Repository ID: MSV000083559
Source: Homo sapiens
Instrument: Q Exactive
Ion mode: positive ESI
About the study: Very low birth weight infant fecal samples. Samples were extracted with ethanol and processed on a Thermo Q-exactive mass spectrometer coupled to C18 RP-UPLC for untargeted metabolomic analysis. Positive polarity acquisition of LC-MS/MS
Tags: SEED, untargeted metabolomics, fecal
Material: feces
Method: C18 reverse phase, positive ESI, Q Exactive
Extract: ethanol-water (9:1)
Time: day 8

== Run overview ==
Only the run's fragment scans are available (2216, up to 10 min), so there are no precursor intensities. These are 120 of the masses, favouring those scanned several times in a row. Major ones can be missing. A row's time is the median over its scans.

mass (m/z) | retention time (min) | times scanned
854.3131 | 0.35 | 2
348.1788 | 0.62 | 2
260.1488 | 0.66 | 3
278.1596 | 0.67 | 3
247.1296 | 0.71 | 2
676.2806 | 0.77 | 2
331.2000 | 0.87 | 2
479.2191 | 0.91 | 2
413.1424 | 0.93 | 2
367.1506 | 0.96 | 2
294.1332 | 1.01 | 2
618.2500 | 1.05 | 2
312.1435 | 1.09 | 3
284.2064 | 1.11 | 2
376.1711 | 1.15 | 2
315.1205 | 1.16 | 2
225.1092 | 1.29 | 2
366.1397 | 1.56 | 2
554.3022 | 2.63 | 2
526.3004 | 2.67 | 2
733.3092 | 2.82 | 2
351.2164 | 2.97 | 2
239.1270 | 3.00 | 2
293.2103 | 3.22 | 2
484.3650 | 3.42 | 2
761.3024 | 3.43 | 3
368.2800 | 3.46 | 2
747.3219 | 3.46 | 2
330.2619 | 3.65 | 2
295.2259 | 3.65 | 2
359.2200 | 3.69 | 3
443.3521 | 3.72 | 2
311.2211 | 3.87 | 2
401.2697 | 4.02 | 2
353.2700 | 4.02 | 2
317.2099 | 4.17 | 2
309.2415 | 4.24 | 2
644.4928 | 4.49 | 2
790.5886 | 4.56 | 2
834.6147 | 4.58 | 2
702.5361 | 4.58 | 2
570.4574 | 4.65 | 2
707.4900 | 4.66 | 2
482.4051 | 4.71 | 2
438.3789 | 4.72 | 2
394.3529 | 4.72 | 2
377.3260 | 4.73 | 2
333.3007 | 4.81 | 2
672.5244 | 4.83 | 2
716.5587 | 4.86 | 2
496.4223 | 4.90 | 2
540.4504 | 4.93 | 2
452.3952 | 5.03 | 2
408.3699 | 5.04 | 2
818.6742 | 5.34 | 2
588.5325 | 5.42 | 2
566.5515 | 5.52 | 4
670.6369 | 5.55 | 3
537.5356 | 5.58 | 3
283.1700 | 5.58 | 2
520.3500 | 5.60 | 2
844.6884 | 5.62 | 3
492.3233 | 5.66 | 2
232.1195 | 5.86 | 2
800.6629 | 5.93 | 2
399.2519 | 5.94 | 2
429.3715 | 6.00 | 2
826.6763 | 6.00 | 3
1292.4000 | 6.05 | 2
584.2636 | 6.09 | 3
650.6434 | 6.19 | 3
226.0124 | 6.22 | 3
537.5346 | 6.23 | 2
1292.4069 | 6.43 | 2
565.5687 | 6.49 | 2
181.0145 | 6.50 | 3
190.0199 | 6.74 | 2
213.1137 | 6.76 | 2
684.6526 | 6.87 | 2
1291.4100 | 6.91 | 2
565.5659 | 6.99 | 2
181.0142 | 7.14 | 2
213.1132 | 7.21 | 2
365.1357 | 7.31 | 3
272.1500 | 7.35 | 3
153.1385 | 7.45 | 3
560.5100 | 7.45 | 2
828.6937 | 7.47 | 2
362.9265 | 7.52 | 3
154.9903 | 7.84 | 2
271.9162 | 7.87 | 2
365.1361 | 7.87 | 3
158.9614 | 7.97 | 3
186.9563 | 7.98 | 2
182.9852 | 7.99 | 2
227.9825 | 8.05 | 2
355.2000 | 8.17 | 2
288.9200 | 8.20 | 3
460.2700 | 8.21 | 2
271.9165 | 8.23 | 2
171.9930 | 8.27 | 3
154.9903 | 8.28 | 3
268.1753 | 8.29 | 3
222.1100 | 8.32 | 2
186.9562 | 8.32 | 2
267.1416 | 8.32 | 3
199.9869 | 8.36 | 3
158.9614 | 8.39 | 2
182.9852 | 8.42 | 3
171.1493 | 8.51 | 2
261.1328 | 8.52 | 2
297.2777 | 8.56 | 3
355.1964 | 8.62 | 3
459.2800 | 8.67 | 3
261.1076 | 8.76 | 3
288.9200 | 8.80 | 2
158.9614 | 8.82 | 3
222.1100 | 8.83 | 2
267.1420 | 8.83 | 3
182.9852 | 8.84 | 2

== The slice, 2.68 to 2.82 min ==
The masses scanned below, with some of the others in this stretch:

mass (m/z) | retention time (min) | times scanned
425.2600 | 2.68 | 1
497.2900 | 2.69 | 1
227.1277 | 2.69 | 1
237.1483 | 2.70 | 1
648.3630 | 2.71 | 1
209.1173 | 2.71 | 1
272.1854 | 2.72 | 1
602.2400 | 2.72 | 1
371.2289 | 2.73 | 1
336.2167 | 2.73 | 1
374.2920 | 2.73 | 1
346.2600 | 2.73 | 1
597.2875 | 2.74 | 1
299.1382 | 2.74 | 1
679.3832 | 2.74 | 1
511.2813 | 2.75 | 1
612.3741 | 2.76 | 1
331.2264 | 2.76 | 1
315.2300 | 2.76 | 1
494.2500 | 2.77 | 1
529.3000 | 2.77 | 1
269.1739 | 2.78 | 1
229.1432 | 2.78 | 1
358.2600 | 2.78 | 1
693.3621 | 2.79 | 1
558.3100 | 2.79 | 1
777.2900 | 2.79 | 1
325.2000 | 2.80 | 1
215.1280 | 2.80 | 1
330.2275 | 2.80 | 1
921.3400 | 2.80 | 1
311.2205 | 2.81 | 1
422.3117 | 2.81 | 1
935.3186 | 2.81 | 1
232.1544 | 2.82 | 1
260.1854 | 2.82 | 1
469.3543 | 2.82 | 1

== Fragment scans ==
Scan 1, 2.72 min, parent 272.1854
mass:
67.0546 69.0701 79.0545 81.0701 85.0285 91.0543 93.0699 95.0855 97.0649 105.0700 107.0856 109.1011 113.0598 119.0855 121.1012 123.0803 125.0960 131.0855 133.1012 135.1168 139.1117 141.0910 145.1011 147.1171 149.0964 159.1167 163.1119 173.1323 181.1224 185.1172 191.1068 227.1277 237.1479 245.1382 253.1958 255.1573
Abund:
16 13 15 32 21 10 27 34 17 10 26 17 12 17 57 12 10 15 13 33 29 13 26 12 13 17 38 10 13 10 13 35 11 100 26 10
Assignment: Tentative composition C14H26NO4+.
Peak assignments: 67.0546 C5H7+; 69.0701 C5H9+; 79.0545 C6H7+; 81.0701 C6H9+; 85.0285 C4H5O2+; 91.0543 C7H7+; 93.0699 C7H9+; 95.0855 C7H11+; 97.0649 C6H9O+; 105.0700 C8H9+; 107.0856 C8H11+; 109.1011 C8H13+; 113.0598 C6H9O2+; 119.0855 C9H11+; 121.1012 C9H13+; 123.0803 C8H11O+; 125.0960 C8H13O+; 131.0855 C10H11+; 133.1012 C10H13+; 135.1168 C10H15+; 139.1117 C9H15O+; 141.0910 C8H13O2+; 145.1011 C11H13+; 147.1171 C11H15+; 149.0964 C10H13O+; 159.1167 C12H15+; 163.1119 C11H15O+; 173.1323 C13H17+; 181.1224 C11H17O2+; 185.1172 C10H17O3+; 191.1068 C12H15O2+; 227.1277 C12H19O4+; 237.1479 C14H21O3+

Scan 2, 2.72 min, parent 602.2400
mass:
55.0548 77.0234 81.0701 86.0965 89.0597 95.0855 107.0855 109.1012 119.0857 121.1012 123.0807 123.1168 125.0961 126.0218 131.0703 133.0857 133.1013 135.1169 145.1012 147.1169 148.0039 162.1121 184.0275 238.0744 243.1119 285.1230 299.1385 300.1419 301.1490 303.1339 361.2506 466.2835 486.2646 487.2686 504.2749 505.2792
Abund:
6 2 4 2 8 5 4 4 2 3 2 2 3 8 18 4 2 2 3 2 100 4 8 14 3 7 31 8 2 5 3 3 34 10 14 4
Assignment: [M+Na]+ of C26H45NO9S2; probably taurodeoxycholic acid 3-sulfate, CC(CCC(=O)NCCS(=O)(=O)O)C1CCC2C3CCC4CC(OS(=O)(=O)O)CCC4(C)C3CC(O)C12C or a near isomer. Likely class: Steroids and steroid derivatives.
Peak assignments: 55.0548 C4H7+; 81.0701 C6H9+; 89.0597 C4H9O2+; 95.0855 C7H11+; 109.1012 C8H13+; 126.0218 C2H8NO3S+; 131.0703 C6H11O3+; 133.0857 C6H13O3+; 184.0275 C4H10NO5S+; 238.0744 C8H16NO5S+; 504.2749 C26H43NNaO5S+

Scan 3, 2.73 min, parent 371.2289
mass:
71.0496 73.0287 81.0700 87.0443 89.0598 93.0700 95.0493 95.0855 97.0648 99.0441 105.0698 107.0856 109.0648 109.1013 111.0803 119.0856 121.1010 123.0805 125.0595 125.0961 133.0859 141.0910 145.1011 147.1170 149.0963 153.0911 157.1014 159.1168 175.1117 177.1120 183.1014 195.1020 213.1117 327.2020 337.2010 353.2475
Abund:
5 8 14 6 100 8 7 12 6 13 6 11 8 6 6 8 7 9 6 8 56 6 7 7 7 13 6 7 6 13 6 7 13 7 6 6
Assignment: Tentatively Octaethylene glycol, OCCOCCOCCOCCOCCOCCOCCOCCO (C16H34O9, [M+H]+). A better scan would help confirm this.
Peak assignments: 71.0496 C4H7O+; 73.0287 C3H5O2+; 81.0700 C6H9+; 87.0443 C4H7O2+; 89.0598 C4H9O2+; 93.0700 C7H9+; 95.0493 C6H7O+; 95.0855 C7H11+; 97.0648 C6H9O+; 99.0441 C5H7O2+; 105.0698 C8H9+; 107.0856 C8H11+; 109.0648 C7H9O+; 109.1013 C8H13+; 111.0803 C7H11O+; 119.0856 C9H11+; 121.1010 C9H13+; 123.0805 C8H11O+; 125.0595 C7H9O2+; 125.0961 C8H13O+; 133.0859 C6H13O3+; 141.0910 C8H13O2+; 145.1011 C11H13+; 147.1170 C11H15+; 149.0963 C10H13O+; 153.0911 C9H13O2+; 157.1014 C12H13+; 159.1168 C12H15+; 175.1117 C12H15O+; 177.1120 C8H17O4+; 183.1014 C10H15O3+; 195.1020 C11H15O3+; 327.2020 C14H31O8+
Candidates for C16H34O9 [M+H]+, with the chance of each: 0.53 Octaethylene glycol, OCCOCCOCCOCCOCCOCCOCCOCCO; 0.47 something else

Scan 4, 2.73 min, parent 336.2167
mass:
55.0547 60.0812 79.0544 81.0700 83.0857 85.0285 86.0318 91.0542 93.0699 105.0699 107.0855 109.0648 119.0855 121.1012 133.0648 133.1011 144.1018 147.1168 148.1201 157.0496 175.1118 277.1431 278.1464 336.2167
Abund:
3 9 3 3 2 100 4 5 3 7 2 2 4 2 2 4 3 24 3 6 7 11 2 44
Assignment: Tentative composition C19H30NO4+.
Peak assignments: 60.0812 C3H10N+; 85.0285 C4H5O2+; 91.0542 C7H7+; 105.0699 C8H9+; 119.0855 C9H11+; 133.1011 C10H13+; 147.1168 C11H15+; 157.0496 C7H9O4+; 175.1118 C12H15O+; 277.1431 C16H21O4+; 336.2167 C19H30NO4+ (precursor)

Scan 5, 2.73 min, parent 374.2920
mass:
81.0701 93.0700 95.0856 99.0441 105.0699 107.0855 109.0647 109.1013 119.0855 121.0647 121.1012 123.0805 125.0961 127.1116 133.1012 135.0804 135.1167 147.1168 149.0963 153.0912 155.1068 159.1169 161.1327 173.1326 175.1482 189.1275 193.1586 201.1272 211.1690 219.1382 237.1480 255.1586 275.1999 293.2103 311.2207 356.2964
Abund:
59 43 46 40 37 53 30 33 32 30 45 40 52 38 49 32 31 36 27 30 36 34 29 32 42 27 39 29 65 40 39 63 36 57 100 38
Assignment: Tentative composition C20H40NO5+.
Peak assignments: 81.0701 C6H9+; 93.0700 C7H9+; 95.0856 C7H11+; 99.0441 C5H7O2+; 105.0699 C8H9+; 107.0855 C8H11+; 109.0647 C7H9O+; 109.1013 C8H13+; 119.0855 C9H11+; 121.0647 C8H9O+; 121.1012 C9H13+; 123.0805 C8H11O+; 125.0961 C8H13O+; 127.1116 C8H15O+; 133.1012 C10H13+; 135.0804 C9H11O+; 135.1167 C10H15+; 147.1168 C11H15+; 149.0963 C10H13O+; 153.0912 C9H13O2+; 155.1068 C9H15O2+; 159.1169 C12H15+; 161.1327 C12H17+; 173.1326 C13H17+; 175.1482 C13H19+; 189.1275 C13H17O+; 193.1586 C13H21O+; 201.1272 C14H17O+; 211.1690 C13H23O2+; 275.1999 C18H27O2+; 293.2103 C18H29O3+; 311.2207 C18H31O4+

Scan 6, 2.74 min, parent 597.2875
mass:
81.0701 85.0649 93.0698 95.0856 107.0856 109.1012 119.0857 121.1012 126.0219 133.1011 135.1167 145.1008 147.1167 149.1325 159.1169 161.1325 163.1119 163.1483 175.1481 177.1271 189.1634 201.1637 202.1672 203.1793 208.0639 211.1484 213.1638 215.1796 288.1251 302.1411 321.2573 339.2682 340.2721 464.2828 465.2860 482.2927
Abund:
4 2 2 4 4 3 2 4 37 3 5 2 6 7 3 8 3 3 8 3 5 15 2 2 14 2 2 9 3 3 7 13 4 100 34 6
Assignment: Elutes with scan 2, and together they fit one molecule, C26H45NO9S2, as [M+Na]+ there and [M+NH4]+ here. Going by this scan only: [M+NH4]+ of C26H45NO9S2: Taurochenodeoxycholic acid 3-sulfate, CC(CCC(=O)NCCS(=O)(=O)O)C1CCC2C3C(O)CC4CC(OS(=O)(=O)O)CCC4(C)C3CCC12C, or an isomer much like it. Likely class: Steroids and steroid derivatives.
Peak assignments: 107.0856 C8H11+; 126.0219 C2H8NO3S+; 135.1167 C10H15+; 147.1167 C11H15+; 149.1325 C11H17+; 161.1325 C12H17+; 175.1481 C13H19+; 189.1634 C14H21+; 201.1637 C15H21+; 208.0639 C7H14NO4S+; 215.1796 C16H23+; 339.2682 C24H35O+; 464.2828 C22H42NO9+
Candidates for C26H45NO9S2 [M+NH4]+, with the chance of each: 0.38 Taurochenodeoxycholic acid 3-sulfate, CC(CCC(=O)NCCS(=O)(=O)O)C1CCC2C3C(O)CC4CC(OS(=O)(=O)O)CCC4(C)C3CCC12C; 0.12 Taurochenodeoxycholic acid 7-sulfate, CC(CCC(=O)NCCS(=O)(=O)O)C1CCC2C3C(OS(=O)(=O)O)CC4CC(O)CCC4(C)C3CCC12C; 0.09 taurodeoxycholic acid 3-sulfate, CC(CCC(=O)NCCS(=O)(=O)O)C1CCC2C3CCC4CC(OS(=O)(=O)O)CCC4(C)C3CC(O)C12C; 0.41 something else

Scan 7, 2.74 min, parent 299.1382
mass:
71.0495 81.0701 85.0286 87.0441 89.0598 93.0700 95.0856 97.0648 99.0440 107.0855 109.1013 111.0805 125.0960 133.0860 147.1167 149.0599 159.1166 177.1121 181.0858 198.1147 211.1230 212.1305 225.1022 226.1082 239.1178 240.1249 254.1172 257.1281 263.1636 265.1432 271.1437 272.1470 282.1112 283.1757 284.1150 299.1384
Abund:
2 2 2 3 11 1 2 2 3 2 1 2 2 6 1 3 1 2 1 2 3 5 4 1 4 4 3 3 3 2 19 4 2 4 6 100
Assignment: Composition C17H19N2O3+; not identified further. May be an in-source fragment.
Peak assignments: 71.0495 C4H7O+; 81.0701 C6H9+; 85.0286 C4H5O2+; 87.0441 C4H7O2+; 93.0700 C7H9+; 95.0856 C7H11+; 97.0648 C6H9O+; 99.0440 C5H7O2+; 107.0855 C8H11+; 109.1013 C8H13+; 111.0805 C7H11O+; 125.0960 C8H13O+; 147.1167 C11H15+; 149.0599 C9H9O2+; 159.1166 C12H15+; 181.0858 C10H13O3+; 198.1147 C13H14N2+•; 211.1230 C14H15N2+; 212.1305 C14H16N2+•; 225.1022 C14H13N2O+; 239.1178 C15H15N2O+; 240.1249 C15H16N2O+•; 254.1172 C16H16NO2+; 257.1281 C15H17N2O2+; 271.1437 C16H19N2O2+; 282.1112 C17H16NO3+; 284.1150 C16H16N2O3+•; 299.1384 C17H19N2O3+ (precursor)

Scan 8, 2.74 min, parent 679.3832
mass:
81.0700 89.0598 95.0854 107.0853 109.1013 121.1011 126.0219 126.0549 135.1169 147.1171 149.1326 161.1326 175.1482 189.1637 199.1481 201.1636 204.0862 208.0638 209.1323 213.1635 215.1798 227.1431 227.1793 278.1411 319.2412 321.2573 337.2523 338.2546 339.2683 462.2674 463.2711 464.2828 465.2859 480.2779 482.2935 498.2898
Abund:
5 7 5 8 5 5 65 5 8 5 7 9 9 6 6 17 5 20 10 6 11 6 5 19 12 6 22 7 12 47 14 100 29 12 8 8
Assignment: C32H59N2O11S+; most likely C32H55NO11S as [M+NH4]+. No structure assigned. Likely class: Steroids and steroid derivatives. A better scan would help confirm this.
Peak assignments: 81.0700 C6H9+; 89.0598 C4H9O2+; 95.0854 C7H11+; 107.0853 C8H11+; 109.1013 C8H13+; 121.1011 C9H13+; 126.0219 C2H8NO3S+; 126.0549 C6H8NO2+; 135.1169 C10H15+; 147.1171 C11H15+; 149.1326 C11H17+; 161.1326 C12H17+; 175.1482 C13H19+; 189.1637 C14H21+; 199.1481 C15H19+; 201.1636 C15H21+; 204.0862 C8H14NO5+; 208.0638 C7H14NO4S+; 213.1635 C16H21+; 215.1798 C16H23+; 227.1431 C16H19O+; 227.1793 C17H23+; 278.1411 C12H24NO4S+; 339.2683 C24H35O+; 462.2674 C22H40NO9+; 464.2828 C22H42NO9+; 480.2779 C22H42NO10+
Candidates for C32H55NO11S [M+NH4]+, with the chance of each: 0.07 CC(CCC(=O)NCCS(=O)(=O)O)C1CCC2C3C(O)CC4CC(OC5OC(CO)C(O)C(O)C5O)CCC4(C)C3CCC12C (in silico); 0.03 CC(CCC(=O)NCCS(=O)(=O)O)C1CCC2C3C(OC4OC(CO)C(O)C(O)C4O)CC4CC(O)CCC4(C)C3CCC12C (in silico); 0.90 something else

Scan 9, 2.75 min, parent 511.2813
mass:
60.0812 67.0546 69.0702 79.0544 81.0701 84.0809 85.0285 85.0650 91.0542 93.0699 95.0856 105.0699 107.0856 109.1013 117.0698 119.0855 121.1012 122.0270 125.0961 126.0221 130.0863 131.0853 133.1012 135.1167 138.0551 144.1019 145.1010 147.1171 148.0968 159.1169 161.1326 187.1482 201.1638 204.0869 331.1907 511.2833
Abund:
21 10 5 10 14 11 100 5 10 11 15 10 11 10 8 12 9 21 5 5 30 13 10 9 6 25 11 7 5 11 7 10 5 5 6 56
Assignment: Low-mass fragments fit 161.1326 C12H17+, 159.1169 C12H15+, 148.0968 C6H14NO3+, 147.1171 C11H15+, 145.1010 C11H13+, 135.1167 C10H15+, 133.1012 C10H13+, 131.0853 C10H11+, 121.1012 C9H13+, 119.0855 C9H11+, 117.0698 C9H9+, 109.1013 C8H13+, 107.0856 C8H11+, 105.0699 C8H9+, 95.0856 C7H11+, 93.0699 C7H9+, 91.0542 C7H7+, 85.0285 C4H5O2+, 84.0809 C5H10N+, 81.0701 C6H9+, 79.0544 C6H7+, 69.0702 C5H9+, 67.0546 C5H7+, 60.0812 C3H10N+. Often a marker: 85.0285 (the acylcarnitine marker); isomers are possible. Formula candidates: C29H39N2O6+ 0.08. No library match.

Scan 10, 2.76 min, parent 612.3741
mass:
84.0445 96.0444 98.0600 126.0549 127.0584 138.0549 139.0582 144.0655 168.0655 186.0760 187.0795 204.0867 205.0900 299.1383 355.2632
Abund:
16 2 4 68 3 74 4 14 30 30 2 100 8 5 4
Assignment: C32H54NO10+; most likely C32H53NO10 as [M+H]+. No structure assigned. Likely class: Steroids and steroid derivatives.
Peak assignments: 84.0445 C4H6NO+; 126.0549 C6H8NO2+; 138.0549 C7H8NO2+; 144.0655 C6H10NO3+; 168.0655 C8H10NO3+; 186.0760 C8H12NO4+; 204.0867 C8H14NO5+
Candidates for C32H53NO10 [M+H]+, with the chance of each: 0.17 CC(=O)NC1C(OC2CCC3(C)C(C2)C(O)C(O)C2C4CCC(C(C)CCC(=O)O)C4(C)CCC23)OC(CO)C(O)C1O; 0.11 CC(=O)NC1C(OC2CCC3(C)C(C2)CC(O)C2C3CC(O)C3(C)C(C(C)CCC(=O)O)CCC23)OC(CO)C(O)C1O; 0.06 CC(=O)NC1C(OC2C(O)C3C4CCC(C(C)CCC(=O)O)C4(C)CCC3C3(C)CCC(O)CC23)OC(CO)C(O)C1O (in silico); 0.66 something else

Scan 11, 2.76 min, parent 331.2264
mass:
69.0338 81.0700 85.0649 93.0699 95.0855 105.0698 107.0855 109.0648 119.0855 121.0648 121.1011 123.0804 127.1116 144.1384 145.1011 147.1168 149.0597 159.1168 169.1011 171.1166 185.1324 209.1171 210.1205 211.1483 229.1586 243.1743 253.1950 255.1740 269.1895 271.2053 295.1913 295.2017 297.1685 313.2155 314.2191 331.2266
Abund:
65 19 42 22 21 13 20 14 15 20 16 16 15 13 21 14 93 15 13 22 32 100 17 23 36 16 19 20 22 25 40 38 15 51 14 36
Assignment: Composition C21H31O3+; not identified further.
Peak assignments: 69.0338 C4H5O+; 81.0700 C6H9+; 85.0649 C5H9O+; 93.0699 C7H9+; 95.0855 C7H11+; 105.0698 C8H9+; 107.0855 C8H11+; 109.0648 C7H9O+; 119.0855 C9H11+; 121.0648 C8H9O+; 121.1011 C9H13+; 123.0804 C8H11O+; 127.1116 C8H15O+; 145.1011 C11H13+; 147.1168 C11H15+; 149.0597 C9H9O2+; 159.1168 C12H15+; 169.1011 C13H13+; 171.1166 C13H15+; 185.1324 C14H17+; 209.1171 C12H17O3+; 211.1483 C16H19+; 229.1586 C16H21O+; 243.1743 C17H23O+; 253.1950 C19H25+; 255.1740 C18H23O+; 269.1895 C19H25O+; 271.2053 C19H27O+; 313.2155 C21H29O2+; 331.2266 C21H31O3+ (precursor)

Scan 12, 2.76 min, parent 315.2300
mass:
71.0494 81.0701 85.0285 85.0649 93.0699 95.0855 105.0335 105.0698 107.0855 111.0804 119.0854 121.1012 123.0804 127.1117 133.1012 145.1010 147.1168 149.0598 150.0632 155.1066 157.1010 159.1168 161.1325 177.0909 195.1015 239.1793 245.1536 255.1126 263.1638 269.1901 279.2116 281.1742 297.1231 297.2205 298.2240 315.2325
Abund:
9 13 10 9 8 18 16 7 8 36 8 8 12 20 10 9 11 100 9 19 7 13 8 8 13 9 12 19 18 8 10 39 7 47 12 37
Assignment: Composition C21H31O2+; not identified further. Likely class: Steroids and steroid derivatives.
Peak assignments: 71.0494 C4H7O+; 81.0701 C6H9+; 85.0285 C4H5O2+; 85.0649 C5H9O+; 93.0699 C7H9+; 95.0855 C7H11+; 105.0335 C7H5O+; 105.0698 C8H9+; 107.0855 C8H11+; 111.0804 C7H11O+; 119.0854 C9H11+; 121.1012 C9H13+; 123.0804 C8H11O+; 127.1117 C8H15O+; 133.1012 C10H13+; 145.1010 C11H13+; 147.1168 C11H15+; 149.0598 C9H9O2+; 155.1066 C9H15O2+; 157.1010 C12H13+; 159.1168 C12H15+; 161.1325 C12H17+; 177.0909 C11H13O2+; 239.1793 C18H23+; 245.1536 C16H21O2+; 269.1901 C19H25O+; 279.2116 C21H27+; 297.2205 C21H29O+; 315.2325 C21H31O2+ (precursor)
Candidates for C21H30O2 [M+H]+, with the chance of each: 0.27 7-Dehydropregnenolone, CC(=O)C1CCC2C3=CC=C4CC(O)CCC4(C)C3CCC12C; 0.73 something else

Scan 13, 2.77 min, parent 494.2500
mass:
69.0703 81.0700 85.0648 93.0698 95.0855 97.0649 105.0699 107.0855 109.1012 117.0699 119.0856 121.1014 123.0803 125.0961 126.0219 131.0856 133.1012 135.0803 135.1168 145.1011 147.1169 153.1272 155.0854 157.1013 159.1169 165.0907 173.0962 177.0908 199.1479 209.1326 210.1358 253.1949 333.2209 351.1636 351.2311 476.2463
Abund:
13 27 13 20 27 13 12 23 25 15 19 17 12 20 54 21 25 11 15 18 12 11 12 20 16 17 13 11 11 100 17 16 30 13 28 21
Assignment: Low-mass fragments fit 159.1169 C12H15+, 157.1013 C12H13+, 155.0854 C12H11+, 147.1169 C11H15+, 145.1011 C11H13+, 135.1168 C10H15+, 133.1012 C10H13+, 131.0856 C10H11+, 121.1014 C9H13+, 119.0856 C9H11+, 117.0699 C9H9+, 109.1012 C8H13+, 107.0855 C8H11+, 105.0699 C8H9+, 95.0855 C7H11+, 93.0698 C7H9+, 81.0700 C6H9+, 69.0703 C5H9+. Formula: undetermined. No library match.

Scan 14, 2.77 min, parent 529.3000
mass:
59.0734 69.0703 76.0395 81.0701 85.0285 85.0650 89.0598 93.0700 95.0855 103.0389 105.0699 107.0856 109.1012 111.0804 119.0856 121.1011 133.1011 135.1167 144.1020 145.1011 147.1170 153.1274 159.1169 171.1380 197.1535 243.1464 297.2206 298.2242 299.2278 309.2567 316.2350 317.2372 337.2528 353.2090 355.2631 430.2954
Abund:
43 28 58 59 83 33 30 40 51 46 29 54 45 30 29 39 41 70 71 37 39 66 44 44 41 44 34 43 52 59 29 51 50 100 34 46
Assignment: Low-mass fragments fit 159.1169 C12H15+, 147.1170 C11H15+, 145.1011 C11H13+, 135.1167 C10H15+, 133.1011 C10H13+, 121.1011 C9H13+, 119.0856 C9H11+, 109.1012 C8H13+, 107.0856 C8H11+, 105.0699 C8H9+, 103.0389 C4H7O3+, 95.0855 C7H11+, 93.0700 C7H9+, 89.0598 C4H9O2+, 85.0285 C4H5O2+, 81.0701 C6H9+, 76.0395 C2H6NO2+, 69.0703 C5H9+. Often a marker: 89.0598 (polyethylene glycol unit); isomers are possible. Formula: undetermined. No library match.

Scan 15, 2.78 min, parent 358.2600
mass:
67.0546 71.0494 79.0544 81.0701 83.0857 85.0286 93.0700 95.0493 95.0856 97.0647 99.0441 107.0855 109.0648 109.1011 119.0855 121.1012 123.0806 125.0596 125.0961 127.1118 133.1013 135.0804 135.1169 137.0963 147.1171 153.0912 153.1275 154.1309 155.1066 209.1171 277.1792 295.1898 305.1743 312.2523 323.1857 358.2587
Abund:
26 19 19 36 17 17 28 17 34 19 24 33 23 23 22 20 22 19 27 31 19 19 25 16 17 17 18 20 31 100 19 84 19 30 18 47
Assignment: Tentative composition C19H36NO5+.
Peak assignments: 67.0546 C5H7+; 71.0494 C4H7O+; 79.0544 C6H7+; 81.0701 C6H9+; 83.0857 C6H11+; 85.0286 C4H5O2+; 93.0700 C7H9+; 95.0493 C6H7O+; 95.0856 C7H11+; 97.0647 C6H9O+; 99.0441 C5H7O2+; 107.0855 C8H11+; 109.0648 C7H9O+; 109.1011 C8H13+; 119.0855 C9H11+; 121.1012 C9H13+; 123.0806 C8H11O+; 125.0596 C7H9O2+; 125.0961 C8H13O+; 127.1118 C8H15O+; 133.1013 C10H13+; 135.0804 C9H11O+; 135.1169 C10H15+; 137.0963 C9H13O+; 147.1171 C11H15+; 153.0912 C9H13O2+; 153.1275 C10H17O+; 155.1066 C9H15O2+; 277.1792 C17H25O3+; 295.1898 C17H27O4+; 312.2523 C18H34NO3+; 358.2587 C19H36NO5+ (precursor)

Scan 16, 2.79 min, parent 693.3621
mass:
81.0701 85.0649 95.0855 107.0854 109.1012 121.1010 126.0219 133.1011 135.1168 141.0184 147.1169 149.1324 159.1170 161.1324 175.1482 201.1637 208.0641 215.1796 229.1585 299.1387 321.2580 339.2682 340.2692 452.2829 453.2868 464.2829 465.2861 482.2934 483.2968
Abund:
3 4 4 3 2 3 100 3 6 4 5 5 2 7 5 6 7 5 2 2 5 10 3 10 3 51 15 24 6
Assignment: C32H57N2O12S+; most likely C32H53NO12S as [M+NH4]+. No structure assigned. Likely class: Steroids and steroid derivatives.
Peak assignments: 85.0649 C5H9O+; 95.0855 C7H11+; 126.0219 C2H8NO3S+; 135.1168 C10H15+; 147.1169 C11H15+; 149.1324 C11H17+; 161.1324 C12H17+; 175.1482 C13H19+; 201.1637 C15H21+; 208.0641 C7H14NO4S+; 215.1796 C16H23+; 339.2682 C24H35O+
Candidates for C32H53NO12S [M+NH4]+, with the chance of each: 0.05 CC(CCC(=O)NCCS(=O)(=O)O)C1CCC2C3CC(O)C4CC(OC5OC(C(=O)O)C(O)C(O)C5O)CCC4(C)C3CCC12C; 0.05 CC(CCC(=O)NCCS(=O)(=O)O)C1CCC2C3C(O)CC4CC(OC5OC(C(=O)O)C(O)C(O)C5O)CCC4(C)C3CCC12C (in silico); 0.03 CC(CCC(=O)NCCS(=O)(=O)O)C1CCC2C3C(OC4OC(C(=O)O)C(O)C(O)C4O)CC4CC(O)CCC4(C)C3CCC12C (in silico); 0.87 something else

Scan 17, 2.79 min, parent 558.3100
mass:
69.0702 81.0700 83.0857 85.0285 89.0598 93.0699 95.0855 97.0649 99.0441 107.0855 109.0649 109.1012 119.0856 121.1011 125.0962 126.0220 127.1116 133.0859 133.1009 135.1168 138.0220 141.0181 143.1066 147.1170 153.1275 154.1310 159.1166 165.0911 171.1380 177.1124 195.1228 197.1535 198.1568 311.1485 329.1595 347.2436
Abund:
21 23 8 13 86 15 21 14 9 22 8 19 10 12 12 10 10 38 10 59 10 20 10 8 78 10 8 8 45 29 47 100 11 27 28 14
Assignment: Tentative composition C24H48NO13+.
Peak assignments: 69.0702 C5H9+; 81.0700 C6H9+; 83.0857 C6H11+; 85.0285 C4H5O2+; 89.0598 C4H9O2+; 93.0699 C7H9+; 95.0855 C7H11+; 97.0649 C6H9O+; 99.0441 C5H7O2+; 107.0855 C8H11+; 109.0649 C7H9O+; 109.1012 C8H13+; 119.0856 C9H11+; 121.1011 C9H13+; 125.0962 C8H13O+; 127.1116 C8H15O+; 133.0859 C6H13O3+; 133.1009 C10H13+; 135.1168 C10H15+; 141.0181 C6H5O4+; 143.1066 C8H15O2+; 147.1170 C11H15+; 153.1275 C10H17O+; 159.1166 C12H15+; 165.0911 C10H13O2+; 171.1380 C10H19O2+; 177.1124 C8H17O4+; 195.1228 C8H19O5+; 197.1535 C12H21O2+; 347.2436 C18H35O6+

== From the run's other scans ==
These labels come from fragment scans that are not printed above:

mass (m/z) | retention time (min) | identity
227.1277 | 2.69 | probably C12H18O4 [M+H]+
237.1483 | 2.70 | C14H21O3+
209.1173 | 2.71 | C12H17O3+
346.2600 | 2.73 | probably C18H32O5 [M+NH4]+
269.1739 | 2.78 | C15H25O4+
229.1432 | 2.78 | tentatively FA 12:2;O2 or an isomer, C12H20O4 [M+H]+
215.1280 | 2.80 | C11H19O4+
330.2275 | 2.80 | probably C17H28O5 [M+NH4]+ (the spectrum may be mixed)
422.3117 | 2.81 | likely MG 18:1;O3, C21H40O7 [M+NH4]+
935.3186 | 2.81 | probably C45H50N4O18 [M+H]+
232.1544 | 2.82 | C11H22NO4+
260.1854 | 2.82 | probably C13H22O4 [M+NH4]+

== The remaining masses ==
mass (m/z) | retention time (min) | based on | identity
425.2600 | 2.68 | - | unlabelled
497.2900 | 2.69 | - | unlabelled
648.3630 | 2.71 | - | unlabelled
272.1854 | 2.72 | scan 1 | tentatively C14H26NO4+
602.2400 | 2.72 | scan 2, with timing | likely taurodeoxycholic acid 3-sulfate or an isomer, C26H45NO9S2 [M+Na]+, though it may just be [M+Na]+ of the molecule that gives 597.2875 (Taurochenodeoxycholic acid 3-sulfate or an isomer)
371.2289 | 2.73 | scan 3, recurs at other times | tentatively Octaethylene glycol, C16H34O9 [M+H]+, usually a lab contaminant (perhaps background, or a peak's tail)
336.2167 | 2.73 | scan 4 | tentatively C19H30NO4+
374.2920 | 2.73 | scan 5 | tentatively C20H40NO5+
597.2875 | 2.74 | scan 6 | Taurochenodeoxycholic acid 3-sulfate or an isomer, C26H45NO9S2 [M+NH4]+
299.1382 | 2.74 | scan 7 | C17H19N2O3+
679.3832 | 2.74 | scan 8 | probably C32H55NO11S [M+NH4]+
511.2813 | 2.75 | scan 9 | unlabelled
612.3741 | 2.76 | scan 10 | probably C32H53NO10 [M+H]+
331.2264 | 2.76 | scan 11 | C21H31O3+
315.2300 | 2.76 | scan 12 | C21H31O2+
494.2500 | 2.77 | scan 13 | unlabelled
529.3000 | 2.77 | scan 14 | unlabelled
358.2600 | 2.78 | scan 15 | tentatively C19H36NO5+
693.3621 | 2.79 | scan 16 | probably C32H53NO12S [M+NH4]+
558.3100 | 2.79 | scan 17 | tentatively C24H48NO13+
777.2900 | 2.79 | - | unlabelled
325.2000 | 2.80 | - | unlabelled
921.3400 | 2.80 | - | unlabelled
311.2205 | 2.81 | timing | probably [M+H-H2O]+ of the molecule that gives 346.2600 (C18H32O5)
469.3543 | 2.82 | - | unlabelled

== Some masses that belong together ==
- At 2.73 min, 2 masses probably come from one molecule, C18H32O5: 346.2600 [M+NH4]+ and 311.2205 [M+H-H2O]+.